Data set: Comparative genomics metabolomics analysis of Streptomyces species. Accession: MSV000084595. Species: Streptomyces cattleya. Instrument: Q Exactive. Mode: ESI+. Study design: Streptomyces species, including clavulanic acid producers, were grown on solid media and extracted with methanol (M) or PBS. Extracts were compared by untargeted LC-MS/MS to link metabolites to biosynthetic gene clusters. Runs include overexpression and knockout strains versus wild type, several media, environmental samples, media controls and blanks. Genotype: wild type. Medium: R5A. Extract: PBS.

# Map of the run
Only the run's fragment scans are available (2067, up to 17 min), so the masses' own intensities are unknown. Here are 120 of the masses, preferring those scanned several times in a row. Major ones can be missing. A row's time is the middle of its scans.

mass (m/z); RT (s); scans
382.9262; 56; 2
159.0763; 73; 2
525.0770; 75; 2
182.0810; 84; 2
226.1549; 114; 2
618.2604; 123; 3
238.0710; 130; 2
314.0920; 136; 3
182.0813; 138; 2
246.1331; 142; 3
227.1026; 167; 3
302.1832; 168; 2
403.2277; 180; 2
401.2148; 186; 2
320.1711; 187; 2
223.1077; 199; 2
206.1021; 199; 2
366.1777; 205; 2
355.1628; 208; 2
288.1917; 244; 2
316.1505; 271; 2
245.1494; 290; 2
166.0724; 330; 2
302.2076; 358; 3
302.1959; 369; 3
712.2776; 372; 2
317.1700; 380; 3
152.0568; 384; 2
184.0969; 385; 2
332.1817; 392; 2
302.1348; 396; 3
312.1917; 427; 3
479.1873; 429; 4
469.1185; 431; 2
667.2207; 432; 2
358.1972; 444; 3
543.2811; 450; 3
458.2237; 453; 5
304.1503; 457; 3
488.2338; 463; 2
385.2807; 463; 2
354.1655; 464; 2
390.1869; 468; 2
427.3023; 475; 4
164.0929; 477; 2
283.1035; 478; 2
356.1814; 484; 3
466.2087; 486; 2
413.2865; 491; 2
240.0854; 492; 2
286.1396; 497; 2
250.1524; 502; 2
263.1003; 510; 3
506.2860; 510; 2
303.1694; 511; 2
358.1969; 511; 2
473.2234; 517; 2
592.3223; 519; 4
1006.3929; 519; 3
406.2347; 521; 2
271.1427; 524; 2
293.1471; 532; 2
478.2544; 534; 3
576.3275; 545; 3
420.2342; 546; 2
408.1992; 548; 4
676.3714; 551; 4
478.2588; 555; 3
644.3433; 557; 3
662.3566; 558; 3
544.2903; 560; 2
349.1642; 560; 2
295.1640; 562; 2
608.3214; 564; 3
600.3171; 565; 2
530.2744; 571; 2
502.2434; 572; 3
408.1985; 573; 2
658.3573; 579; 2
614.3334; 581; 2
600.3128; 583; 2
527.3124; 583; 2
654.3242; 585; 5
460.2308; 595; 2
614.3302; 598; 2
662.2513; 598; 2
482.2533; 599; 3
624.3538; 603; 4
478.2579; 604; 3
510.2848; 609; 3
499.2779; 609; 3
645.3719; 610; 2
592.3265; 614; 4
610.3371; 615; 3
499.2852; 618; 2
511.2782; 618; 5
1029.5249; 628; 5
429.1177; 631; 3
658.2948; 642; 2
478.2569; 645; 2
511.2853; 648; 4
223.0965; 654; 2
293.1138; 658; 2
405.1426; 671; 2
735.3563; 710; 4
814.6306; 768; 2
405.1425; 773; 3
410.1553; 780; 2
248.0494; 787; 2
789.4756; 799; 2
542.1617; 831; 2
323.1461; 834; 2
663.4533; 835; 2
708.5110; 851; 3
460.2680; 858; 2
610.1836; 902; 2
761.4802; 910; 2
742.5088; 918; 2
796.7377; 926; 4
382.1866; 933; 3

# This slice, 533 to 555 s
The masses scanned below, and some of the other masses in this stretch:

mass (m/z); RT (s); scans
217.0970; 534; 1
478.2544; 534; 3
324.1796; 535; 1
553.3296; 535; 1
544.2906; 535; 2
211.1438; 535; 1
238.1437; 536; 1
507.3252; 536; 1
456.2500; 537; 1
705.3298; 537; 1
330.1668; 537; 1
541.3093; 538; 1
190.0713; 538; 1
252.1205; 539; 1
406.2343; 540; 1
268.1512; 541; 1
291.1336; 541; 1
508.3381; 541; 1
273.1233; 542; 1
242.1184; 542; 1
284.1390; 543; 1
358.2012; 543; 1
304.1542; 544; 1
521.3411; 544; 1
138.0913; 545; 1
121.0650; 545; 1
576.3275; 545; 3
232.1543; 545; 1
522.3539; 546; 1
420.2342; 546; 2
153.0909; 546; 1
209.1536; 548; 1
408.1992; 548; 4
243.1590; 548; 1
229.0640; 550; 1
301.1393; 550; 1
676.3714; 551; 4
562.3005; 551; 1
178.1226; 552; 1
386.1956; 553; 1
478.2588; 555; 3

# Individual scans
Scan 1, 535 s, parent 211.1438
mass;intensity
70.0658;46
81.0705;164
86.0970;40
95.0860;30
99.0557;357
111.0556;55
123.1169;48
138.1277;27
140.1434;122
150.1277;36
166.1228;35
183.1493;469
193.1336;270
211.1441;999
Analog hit: Dethiobiotin | CC1N=C(O)NC1CCCCCC(=O)O | [M+H-H2O]+ | delta +14.0157 | +CH2. Ion formula C11H19N2O2+. The scaffold is a hypothesis.
Assigned peaks: 211.1441 C11H19N2O2+ (precursor); 193.1336 C11H17N2O+ (H2O lost); 183.1493 C10H19N2O+ (CO lost); 166.1228 C10H16NO+ (CH3NO lost); 150.1277 C10H16N+ (CH3NO2 lost); 140.1434 C9H18N+ (C2HNO2 lost); 138.1277 C9H16N+ (C2H3NO2 lost); 123.1169 C9H15+ (C2H4N2O2 lost); 111.0556 C5H7N2O+; 99.0557 C4H7N2O+; 95.0860 C7H11+; 81.0705 C6H9+; 70.0658 C4H8N+

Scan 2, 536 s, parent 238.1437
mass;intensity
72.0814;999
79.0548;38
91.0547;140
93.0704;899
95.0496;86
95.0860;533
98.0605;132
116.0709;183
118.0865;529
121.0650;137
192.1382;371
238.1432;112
Level 3: related to the [M+H]+ ion of a known compound, CC(C)C(NC(=O)CCc1ccccc1)C(=O)O, with -C (-12.0000 Da). Ion C13H20NO3+, neutral C13H19NO3. Treat the relationship as a lead only.
Assigned peaks: 238.1432 C13H20NO3+ (precursor); 192.1382 C12H18NO+ (CH2O2 lost); 121.0650 C8H9O+; 118.0865 C5H12NO2+; 93.0704 C7H9+; 91.0547 C7H7+; 79.0548 C6H7+; 72.0814 C4H10N+

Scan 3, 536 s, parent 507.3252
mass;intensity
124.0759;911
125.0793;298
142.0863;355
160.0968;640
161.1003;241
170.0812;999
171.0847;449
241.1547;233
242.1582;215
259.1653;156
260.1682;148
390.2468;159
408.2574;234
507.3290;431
Small ions: 170.0812 C8H12NO3+, 160.0968 C7H14NO3+, 142.0863 C7H12NO2+, 124.0759 C7H10NO+. Ranked ion formulas (unconfirmed): C28H47N2O4S+ 0.42.

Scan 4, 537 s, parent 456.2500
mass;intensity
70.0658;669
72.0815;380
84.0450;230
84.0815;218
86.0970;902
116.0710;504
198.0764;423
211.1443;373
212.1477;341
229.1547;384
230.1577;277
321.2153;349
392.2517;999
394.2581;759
Small ions: 116.0710 C5H10NO2+, 86.0970 C5H12N+, 84.0815 C5H10N+, 84.0450 C4H6NO+, 72.0815 C4H10N+, 70.0658 C4H8N+. Often a marker: 86.0970 (leucine or isoleucine immonium), 84.0815 (lysine or pipecolate immonium), 84.0450 (glutamate or glutamine fragment); isomers are possible.

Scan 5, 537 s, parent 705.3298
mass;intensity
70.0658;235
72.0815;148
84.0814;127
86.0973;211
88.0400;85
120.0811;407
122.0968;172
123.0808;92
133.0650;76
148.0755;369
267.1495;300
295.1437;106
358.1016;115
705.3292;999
Small ions: 123.0808 C8H11O+, 122.0968 C8H12N+, 120.0811 C8H10N+, 88.0400 C3H6NO2+, 84.0814 C5H10N+, 72.0815 C4H10N+, 70.0658 C4H8N+. Often a marker: 120.0811 (phenylalanine immonium), 84.0814 (lysine or pipecolate immonium), 70.0658 (proline immonium); isomers are possible.

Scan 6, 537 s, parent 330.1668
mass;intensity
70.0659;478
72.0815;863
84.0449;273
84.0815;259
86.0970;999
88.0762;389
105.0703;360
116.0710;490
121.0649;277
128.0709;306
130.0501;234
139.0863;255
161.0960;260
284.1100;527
Tentative composition C14H24N3O6+. A better scan would help confirm this.
Assigned peaks: 161.0960 C11H13O+; 139.0863 C7H11N2O+; 130.0501 C5H8NO3+; 128.0709 C6H10NO2+; 121.0649 C8H9O+; 116.0710 C5H10NO2+; 105.0703 C8H9+; 88.0762 C4H10NO+; 86.0970 C5H12N+; 84.0815 C5H10N+; 84.0449 C4H6NO+; 72.0815 C4H10N+; 70.0659 C4H8N+

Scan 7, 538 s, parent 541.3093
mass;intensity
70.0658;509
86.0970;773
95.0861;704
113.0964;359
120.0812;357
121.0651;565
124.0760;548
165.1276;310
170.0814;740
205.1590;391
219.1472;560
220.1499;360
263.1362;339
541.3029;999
Small ions: 170.0814 C8H12NO3+, 165.1276 C11H17O+, 124.0760 C7H10NO+, 121.0651 C8H9O+, 120.0812 C8H10N+, 113.0964 C7H13O+, 95.0861 C7H11+, 86.0970 C5H12N+, 70.0658 C4H8N+. Often a marker: 120.0812 (phenylalanine immonium), 86.0970 (leucine or isoleucine immonium), 70.0658 (proline immonium); isomers are possible. Ranked ion formulas (unconfirmed): C31H45N2O4S+ 0.35.

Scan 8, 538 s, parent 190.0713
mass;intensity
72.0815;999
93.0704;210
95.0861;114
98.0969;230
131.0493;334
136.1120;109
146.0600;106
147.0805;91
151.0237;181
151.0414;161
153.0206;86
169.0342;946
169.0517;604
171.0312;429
Likely siloxane background ion. A better scan would help confirm this.

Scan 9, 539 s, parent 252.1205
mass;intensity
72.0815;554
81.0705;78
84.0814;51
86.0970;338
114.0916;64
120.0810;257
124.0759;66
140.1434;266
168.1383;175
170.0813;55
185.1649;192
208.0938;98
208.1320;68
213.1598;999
Small ions: 170.0813 C8H12NO3+, 168.1383 C10H18NO+, 140.1434 C9H18N+, 124.0759 C7H10NO+, 114.0916 C6H12NO+, 86.0970 C5H12N+, 84.0814 C5H10N+, 81.0705 C6H9+, 72.0815 C4H10N+. Often a marker: 86.0970 (leucine or isoleucine immonium); isomers are possible.

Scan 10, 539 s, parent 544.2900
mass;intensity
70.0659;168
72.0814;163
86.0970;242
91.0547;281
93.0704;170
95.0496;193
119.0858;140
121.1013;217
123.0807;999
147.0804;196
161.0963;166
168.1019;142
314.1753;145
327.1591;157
Ion formula C30H42NO8+; adduct and structure open.
Assigned peaks: 327.1591 C20H23O4+; 314.1753 C19H24NO3+; 168.1019 C9H14NO2+; 161.0963 C11H13O+; 147.0804 C10H11O+; 123.0807 C8H11O+; 121.1013 C9H13+; 119.0858 C9H11+; 95.0496 C6H7O+; 93.0704 C7H9+; 91.0547 C7H7+; 86.0970 C5H12N+; 72.0814 C4H10N+; 70.0659 C4H8N+

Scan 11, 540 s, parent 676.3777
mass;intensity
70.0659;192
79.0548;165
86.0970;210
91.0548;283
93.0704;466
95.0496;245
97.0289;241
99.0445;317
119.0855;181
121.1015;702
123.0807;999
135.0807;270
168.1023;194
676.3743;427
Small ions: 168.1023 C9H14NO2+, 135.0807 C9H11O+, 123.0807 C8H11O+, 121.1015 C9H13+, 119.0855 C9H11+, 99.0445 C5H7O2+, 97.0289 C5H5O2+, 95.0496 C6H7O+, 93.0704 C7H9+, 91.0548 C7H7+, 86.0970 C5H12N+, 79.0548 C6H7+. Often a marker: 91.0548 (benzyl or tropylium), 86.0970 (leucine or isoleucine immonium); isomers are possible.

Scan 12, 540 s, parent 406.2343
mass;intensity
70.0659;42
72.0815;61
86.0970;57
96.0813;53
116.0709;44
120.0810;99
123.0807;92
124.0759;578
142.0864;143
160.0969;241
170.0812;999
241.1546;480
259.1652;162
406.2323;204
Small ions: 170.0812 C8H12NO3+, 160.0969 C7H14NO3+, 142.0864 C7H12NO2+, 124.0759 C7H10NO+, 123.0807 C8H11O+, 120.0810 C8H10N+, 96.0813 C6H10N+, 86.0970 C5H12N+, 72.0815 C4H10N+. Ranked ion formulas (unconfirmed): C21H32N3O5+ 0.11.

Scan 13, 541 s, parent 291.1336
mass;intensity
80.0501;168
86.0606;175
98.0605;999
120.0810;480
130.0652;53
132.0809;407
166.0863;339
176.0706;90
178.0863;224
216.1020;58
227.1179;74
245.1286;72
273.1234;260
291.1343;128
Ion C15H19N2O4+, likely [M+H]+ of C15H18N2O4; structure open.
Assigned peaks: 291.1343 C15H19N2O4+ (precursor); 273.1234 C15H17N2O3+ (H2O lost); 245.1286 C14H17N2O2+ (CH2O2 lost); 227.1179 C14H15N2O+ (CH2O2 + H2O lost); 216.1020 C13H14NO2+ (C2H5NO2 lost); 178.0863 C10H12NO2+; 176.0706 C10H10NO2+; 166.0863 C9H12NO2+; 132.0809 C9H10N+; 130.0652 C9H8N+; 120.0810 C8H10N+; 98.0605 C5H8NO+; 86.0606 C4H8NO+; 80.0501 C5H6N+

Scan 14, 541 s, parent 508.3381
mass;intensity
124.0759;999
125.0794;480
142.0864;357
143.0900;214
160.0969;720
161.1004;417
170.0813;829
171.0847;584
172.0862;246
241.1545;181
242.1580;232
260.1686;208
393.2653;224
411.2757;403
Tentative composition C27H46N3O6+.
Assigned peaks: 411.2757 C23H39O6+ (C4H7N3 lost); 393.2653 C23H37O5+; 241.1545 C12H21N2O3+; 170.0813 C8H12NO3+; 160.0969 C7H14NO3+; 142.0864 C7H12NO2+; 124.0759 C7H10NO+

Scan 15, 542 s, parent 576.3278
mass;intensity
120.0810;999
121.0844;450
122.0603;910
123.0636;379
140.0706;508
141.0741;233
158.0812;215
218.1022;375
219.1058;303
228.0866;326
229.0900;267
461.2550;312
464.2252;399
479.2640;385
Small ions: 158.0812 C7H12NO3+, 140.0706 C7H10NO2+, 122.0603 C7H8NO+, 120.0810 C8H10N+. Often a marker: 120.0810 (phenylalanine immonium); isomers are possible.

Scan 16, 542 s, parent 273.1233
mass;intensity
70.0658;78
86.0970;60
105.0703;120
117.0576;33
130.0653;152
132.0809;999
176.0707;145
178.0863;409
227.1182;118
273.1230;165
Elutes with scan 13, and together they fit one molecule, C15H18N2O4, as [M+H]+ there and [M+H-H2O]+ here. The ion is then C15H17N2O3+.
Assigned peaks: 273.1230 C15H17N2O3+ (precursor); 227.1182 C14H15N2O+ (CH2O2 lost); 178.0863 C10H12NO2+ (C5H5NO lost); 176.0707 C10H10NO2+ (C5H7NO lost); 132.0809 C9H10N+; 130.0653 C9H8N+; 105.0703 C8H9+; 86.0970 C5H12N+; 70.0658 C4H8N+

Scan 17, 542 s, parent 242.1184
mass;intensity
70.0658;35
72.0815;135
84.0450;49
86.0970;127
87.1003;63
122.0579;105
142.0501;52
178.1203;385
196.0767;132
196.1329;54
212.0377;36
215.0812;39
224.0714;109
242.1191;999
Losses from the precursor: C2H6O to 196.0767. Small ions: 86.0970 C5H12N+, 84.0450 C4H6NO+, 72.0815 C4H10N+, 70.0658 C4H8N+. Often a marker: 86.0970 (leucine or isoleucine immonium); isomers are possible.

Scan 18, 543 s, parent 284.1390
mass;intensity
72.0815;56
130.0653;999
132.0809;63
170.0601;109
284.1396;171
[M+H]+, C16H17N3O2, O=C1NC(Cc2c[nH]c3ccccc23)C(=O)N2CCCC12, cyclo(L-Trp-L-Pro) [level 2].
Assigned peaks: 284.1396 C16H18N3O2+ (precursor); 170.0601 C11H8NO+; 132.0809 C9H10N+ (*Cc1c[nH]c2ccccc12); 130.0653 C9H8N+ indolylmethyl (quinolinium)

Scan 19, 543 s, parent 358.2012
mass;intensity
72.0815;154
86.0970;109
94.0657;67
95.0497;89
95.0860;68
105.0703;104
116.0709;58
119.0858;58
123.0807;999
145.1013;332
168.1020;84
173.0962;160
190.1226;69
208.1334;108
Ion formula C21H28NO4+; adduct and structure open.
Assigned peaks: 208.1334 C12H18NO2+; 190.1226 C12H16NO+; 173.0962 C12H13O+; 168.1020 C9H14NO2+; 145.1013 C11H13+; 123.0807 C8H11O+; 119.0858 C9H11+; 116.0709 C5H10NO2+; 105.0703 C8H9+; 95.0860 C7H11+; 95.0497 C6H7O+; 94.0657 C6H8N+; 86.0970 C5H12N+; 72.0815 C4H10N+

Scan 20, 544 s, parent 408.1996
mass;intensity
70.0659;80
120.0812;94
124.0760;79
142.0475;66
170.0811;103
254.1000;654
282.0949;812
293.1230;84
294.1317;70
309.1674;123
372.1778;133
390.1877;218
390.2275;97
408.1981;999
Ranked ion formulas (unconfirmed): C19H31NNaO7+ 0.86. If right, neutral C19H31NO7, [M+Na]+. Assuming C19H31NNaO7+: fragment formulas: 309.1674 C15H26NaO5+, 294.1317 C13H21NNaO5+, 282.0949 C11H17NNaO6+, 254.1000 C10H17NNaO5+, 170.0811 C8H12NO3+, 142.0475 C4H9NNaO3+, 124.0760 C7H10NO+, 120.0812 C8H10N+, 70.0659 C4H8N+.

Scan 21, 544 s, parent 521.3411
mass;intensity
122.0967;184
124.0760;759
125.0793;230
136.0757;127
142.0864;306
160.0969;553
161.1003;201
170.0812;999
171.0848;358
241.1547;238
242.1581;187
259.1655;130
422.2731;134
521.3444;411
Small ions: 170.0812 C8H12NO3+, 160.0969 C7H14NO3+, 142.0864 C7H12NO2+, 136.0757 C8H10NO+, 124.0760 C7H10NO+, 122.0967 C8H12N+. Ranked ion formulas (unconfirmed): C29H49N2O4S+ 0.41.

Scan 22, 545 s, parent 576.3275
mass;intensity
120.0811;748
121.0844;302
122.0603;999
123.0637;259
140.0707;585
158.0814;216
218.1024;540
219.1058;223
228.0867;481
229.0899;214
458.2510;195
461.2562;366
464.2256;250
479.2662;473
Small ions: 158.0814 C7H12NO3+, 140.0707 C7H10NO2+, 122.0603 C7H8NO+, 120.0811 C8H10N+. Often a marker: 120.0811 (phenylalanine immonium); isomers are possible.

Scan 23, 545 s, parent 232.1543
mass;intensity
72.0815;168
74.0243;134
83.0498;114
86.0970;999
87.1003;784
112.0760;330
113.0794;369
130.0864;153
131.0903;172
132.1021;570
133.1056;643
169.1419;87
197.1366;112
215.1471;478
Ion formula C11H22NO4+; adduct and structure open.

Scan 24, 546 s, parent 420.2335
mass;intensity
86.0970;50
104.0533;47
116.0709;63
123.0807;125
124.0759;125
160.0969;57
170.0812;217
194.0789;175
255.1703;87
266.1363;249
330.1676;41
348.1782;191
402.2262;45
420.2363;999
Ranked ion formulas (unconfirmed): C18H34N3O8+ 0.61. If right, neutral C18H33N3O8, [M+H]+. Assuming C18H34N3O8+: peaks explained: 348.1782 C14H26N3O7+, 255.1703 C13H23N2O3+, 170.0812 C8H12NO3+, 160.0969 C7H14NO3+, 124.0759 C7H10NO+, 123.0807 C8H11O+, 116.0709 C5H10NO2+, 86.0970 C5H12N+.

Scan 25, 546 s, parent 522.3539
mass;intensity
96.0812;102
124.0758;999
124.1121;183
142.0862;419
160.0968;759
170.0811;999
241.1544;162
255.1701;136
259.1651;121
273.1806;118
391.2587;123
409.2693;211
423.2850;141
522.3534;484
Ranked ion formulas (unconfirmed): C28H48N3O6+ 0.55. If right, neutral C28H47N3O6, [M+H]+. Assuming C28H48N3O6+: peaks explained: 423.2850 C23H39N2O5+, 409.2693 C22H37N2O5+, 391.2587 C22H35N2O4+, 273.1806 C13H25N2O4+, 259.1651 C12H23N2O4+, 255.1701 C13H23N2O3+, 241.1544 C12H21N2O3+, 170.0811 C8H12NO3+, 160.0968 C7H14NO3+, 142.0862 C7H12NO2+, 124.1121 C8H14N+, 124.0758 C7H10NO+, 96.0812 C6H10N+.

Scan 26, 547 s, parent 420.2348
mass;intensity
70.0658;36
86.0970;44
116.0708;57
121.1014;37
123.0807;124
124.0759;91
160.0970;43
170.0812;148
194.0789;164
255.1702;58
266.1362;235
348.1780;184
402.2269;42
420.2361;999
Small ions: 170.0812 C8H12NO3+, 160.0970 C7H14NO3+, 124.0759 C7H10NO+, 123.0807 C8H11O+, 121.1014 C9H13+, 116.0708 C5H10NO2+, 86.0970 C5H12N+, 70.0658 C4H8N+. Often a marker: 86.0970 (leucine or isoleucine immonium), 70.0658 (proline immonium); isomers are possible. Ranked ion formulas (unconfirmed): C21H35NNaO6+ 0.12; C19H38N3O3S2+ 0.08.

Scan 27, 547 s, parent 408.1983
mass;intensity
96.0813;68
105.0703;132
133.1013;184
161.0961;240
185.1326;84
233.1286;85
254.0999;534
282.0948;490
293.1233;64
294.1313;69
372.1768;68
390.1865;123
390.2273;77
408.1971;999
Losses from the precursor: 2 H2O to 372.1768. Small ions: 133.1013 C10H13+, 105.0703 C8H9+, 96.0813 C6H10N+. Ranked ion formulas (unconfirmed): C19H31NNaO7+ 0.29.

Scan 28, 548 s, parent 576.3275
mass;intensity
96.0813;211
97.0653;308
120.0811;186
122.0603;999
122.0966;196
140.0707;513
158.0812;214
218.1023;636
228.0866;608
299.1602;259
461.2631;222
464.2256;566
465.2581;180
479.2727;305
Small ions: 158.0812 C7H12NO3+, 140.0707 C7H10NO2+, 122.0966 C8H12N+, 122.0603 C7H8NO+, 120.0811 C8H10N+, 97.0653 C6H9O+, 96.0813 C6H10N+. Often a marker: 120.0811 (phenylalanine immonium); isomers are possible.

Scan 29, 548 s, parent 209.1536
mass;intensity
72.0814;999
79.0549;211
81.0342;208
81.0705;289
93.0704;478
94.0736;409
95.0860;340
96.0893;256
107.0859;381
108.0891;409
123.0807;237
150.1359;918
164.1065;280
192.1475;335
Ion C13H21O2+, likely [M+H]+ of C13H20O2; structure open. Some main peaks are unassigned, so the spectrum may be mixed.

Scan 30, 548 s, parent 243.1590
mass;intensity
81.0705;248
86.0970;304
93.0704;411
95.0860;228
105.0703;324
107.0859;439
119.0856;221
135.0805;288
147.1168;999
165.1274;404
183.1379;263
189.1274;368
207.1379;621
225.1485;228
Losses from the precursor: H2O to 225.1485, 2 H2O to 207.1379, 3 H2O to 189.1274, C2H4O2 to 183.1379. Small ions: 165.1274 C11H17O+, 107.0859 C8H11+, 95.0860 C7H11+, 93.0704 C7H9+, 86.0970 C5H12N+, 81.0705 C6H9+. Often a marker: 86.0970 (leucine or isoleucine immonium); isomers are possible.

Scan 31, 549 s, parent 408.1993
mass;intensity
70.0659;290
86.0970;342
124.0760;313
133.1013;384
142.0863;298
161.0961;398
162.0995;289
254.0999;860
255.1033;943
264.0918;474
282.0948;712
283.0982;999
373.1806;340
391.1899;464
Small ions: 142.0863 C7H12NO2+, 133.1013 C10H13+, 124.0760 C7H10NO+, 86.0970 C5H12N+. Often a marker: 86.0970 (leucine or isoleucine immonium); isomers are possible.

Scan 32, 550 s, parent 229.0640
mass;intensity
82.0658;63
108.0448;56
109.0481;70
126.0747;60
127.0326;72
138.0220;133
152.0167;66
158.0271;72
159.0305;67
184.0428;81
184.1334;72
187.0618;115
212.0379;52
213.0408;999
Ion formula C9H13N2O3S+; adduct and structure open. A better scan would help confirm this. Some main peaks are unassigned, so the spectrum may be mixed.

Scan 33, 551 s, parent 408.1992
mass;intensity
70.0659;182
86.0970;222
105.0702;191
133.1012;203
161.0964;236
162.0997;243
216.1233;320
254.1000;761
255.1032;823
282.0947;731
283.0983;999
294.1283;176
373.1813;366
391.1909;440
Small ions: 133.1012 C10H13+, 105.0702 C8H9+, 86.0970 C5H12N+. Often a marker: 86.0970 (leucine or isoleucine immonium); isomers are possible.

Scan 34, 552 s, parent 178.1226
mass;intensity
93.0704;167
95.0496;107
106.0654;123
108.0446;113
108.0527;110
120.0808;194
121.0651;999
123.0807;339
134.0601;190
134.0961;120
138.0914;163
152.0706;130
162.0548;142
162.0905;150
Ion C11H16NO+, likely [M+H]+ of C11H15NO; structure open.
Assigned peaks: 138.0914 C8H12NO+ (C3H4 lost); 134.0961 C9H12N+ (C2H4O lost); 134.0601 C8H8NO+ (C3H8 lost); 123.0807 C8H11O+ (C3H5N lost); 121.0651 C8H9O+ (C3H7N lost); 120.0808 C8H10N+ (C3H6O lost); 108.0446 C6H6NO+ (C5H10 lost); 106.0654 C7H8N+ (C4H8O lost); 95.0496 C6H7O+ (C5H9N lost); 93.0704 C7H9+ (C4H7NO lost)

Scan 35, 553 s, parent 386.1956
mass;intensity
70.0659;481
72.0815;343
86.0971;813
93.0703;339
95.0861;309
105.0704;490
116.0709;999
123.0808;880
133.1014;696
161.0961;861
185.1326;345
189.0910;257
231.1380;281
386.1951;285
Tentative composition C22H28NO5+.
Assigned peaks: 386.1951 C22H28NO5+ (precursor); 231.1380 C15H19O2+; 189.0910 C12H13O2+; 185.1326 C14H17+; 161.0961 C11H13O+; 133.1014 C10H13+; 123.0808 C8H11O+; 116.0709 C5H10NO2+; 105.0704 C8H9+; 95.0861 C7H11+; 93.0703 C7H9+; 86.0971 C5H12N+; 72.0815 C4H10N+; 70.0659 C4H8N+

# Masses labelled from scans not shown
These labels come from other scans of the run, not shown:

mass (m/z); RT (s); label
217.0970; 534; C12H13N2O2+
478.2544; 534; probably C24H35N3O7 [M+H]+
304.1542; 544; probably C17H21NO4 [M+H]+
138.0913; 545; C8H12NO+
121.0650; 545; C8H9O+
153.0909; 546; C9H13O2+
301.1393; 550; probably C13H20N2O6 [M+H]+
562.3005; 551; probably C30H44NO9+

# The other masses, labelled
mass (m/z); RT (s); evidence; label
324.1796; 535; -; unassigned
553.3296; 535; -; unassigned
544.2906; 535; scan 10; C30H42NO8+
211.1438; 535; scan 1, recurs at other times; C11H19N2O2+ (perhaps background, or a peak's tail)
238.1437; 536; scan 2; probably C13H19NO3 [M+H]+
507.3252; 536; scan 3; unassigned
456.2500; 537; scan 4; unassigned
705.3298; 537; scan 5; unassigned
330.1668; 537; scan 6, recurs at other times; tentatively C14H24N3O6+ (perhaps background, or a peak's tail)
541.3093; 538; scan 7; unassigned
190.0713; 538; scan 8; probably a siloxane background ion
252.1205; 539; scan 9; unassigned
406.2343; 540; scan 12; unassigned
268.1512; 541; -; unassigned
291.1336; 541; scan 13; probably C15H18N2O4 [M+H]+
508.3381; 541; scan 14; tentatively C27H46N3O6+
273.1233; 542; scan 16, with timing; probably [M+H-H2O]+ of the molecule that gives 291.1336 (C15H18N2O4)
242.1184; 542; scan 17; unassigned
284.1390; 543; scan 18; putatively cyclo(L-Trp-L-Pro), C16H17N3O2 [M+H]+
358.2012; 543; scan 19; C21H28NO4+
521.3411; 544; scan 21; unassigned
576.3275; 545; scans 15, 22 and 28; unassigned
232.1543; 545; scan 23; probably C11H22NO4+
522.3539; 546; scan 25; unassigned
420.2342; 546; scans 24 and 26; unassigned
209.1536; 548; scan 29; probably C13H20O2 [M+H]+ (the spectrum may be mixed)
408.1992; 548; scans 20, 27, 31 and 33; unassigned
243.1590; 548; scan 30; unassigned
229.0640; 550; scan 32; probably C9H13N2O3S+ (the spectrum may be mixed)
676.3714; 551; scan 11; unassigned
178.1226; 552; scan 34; probably C11H15NO [M+H]+
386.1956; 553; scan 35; tentatively C22H28NO5+
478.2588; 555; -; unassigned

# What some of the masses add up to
- At 541 s, 2 masses probably come from one molecule, C15H18N2O4: 291.1336 [M+H]+ and 273.1233 [M+H-H2O]+.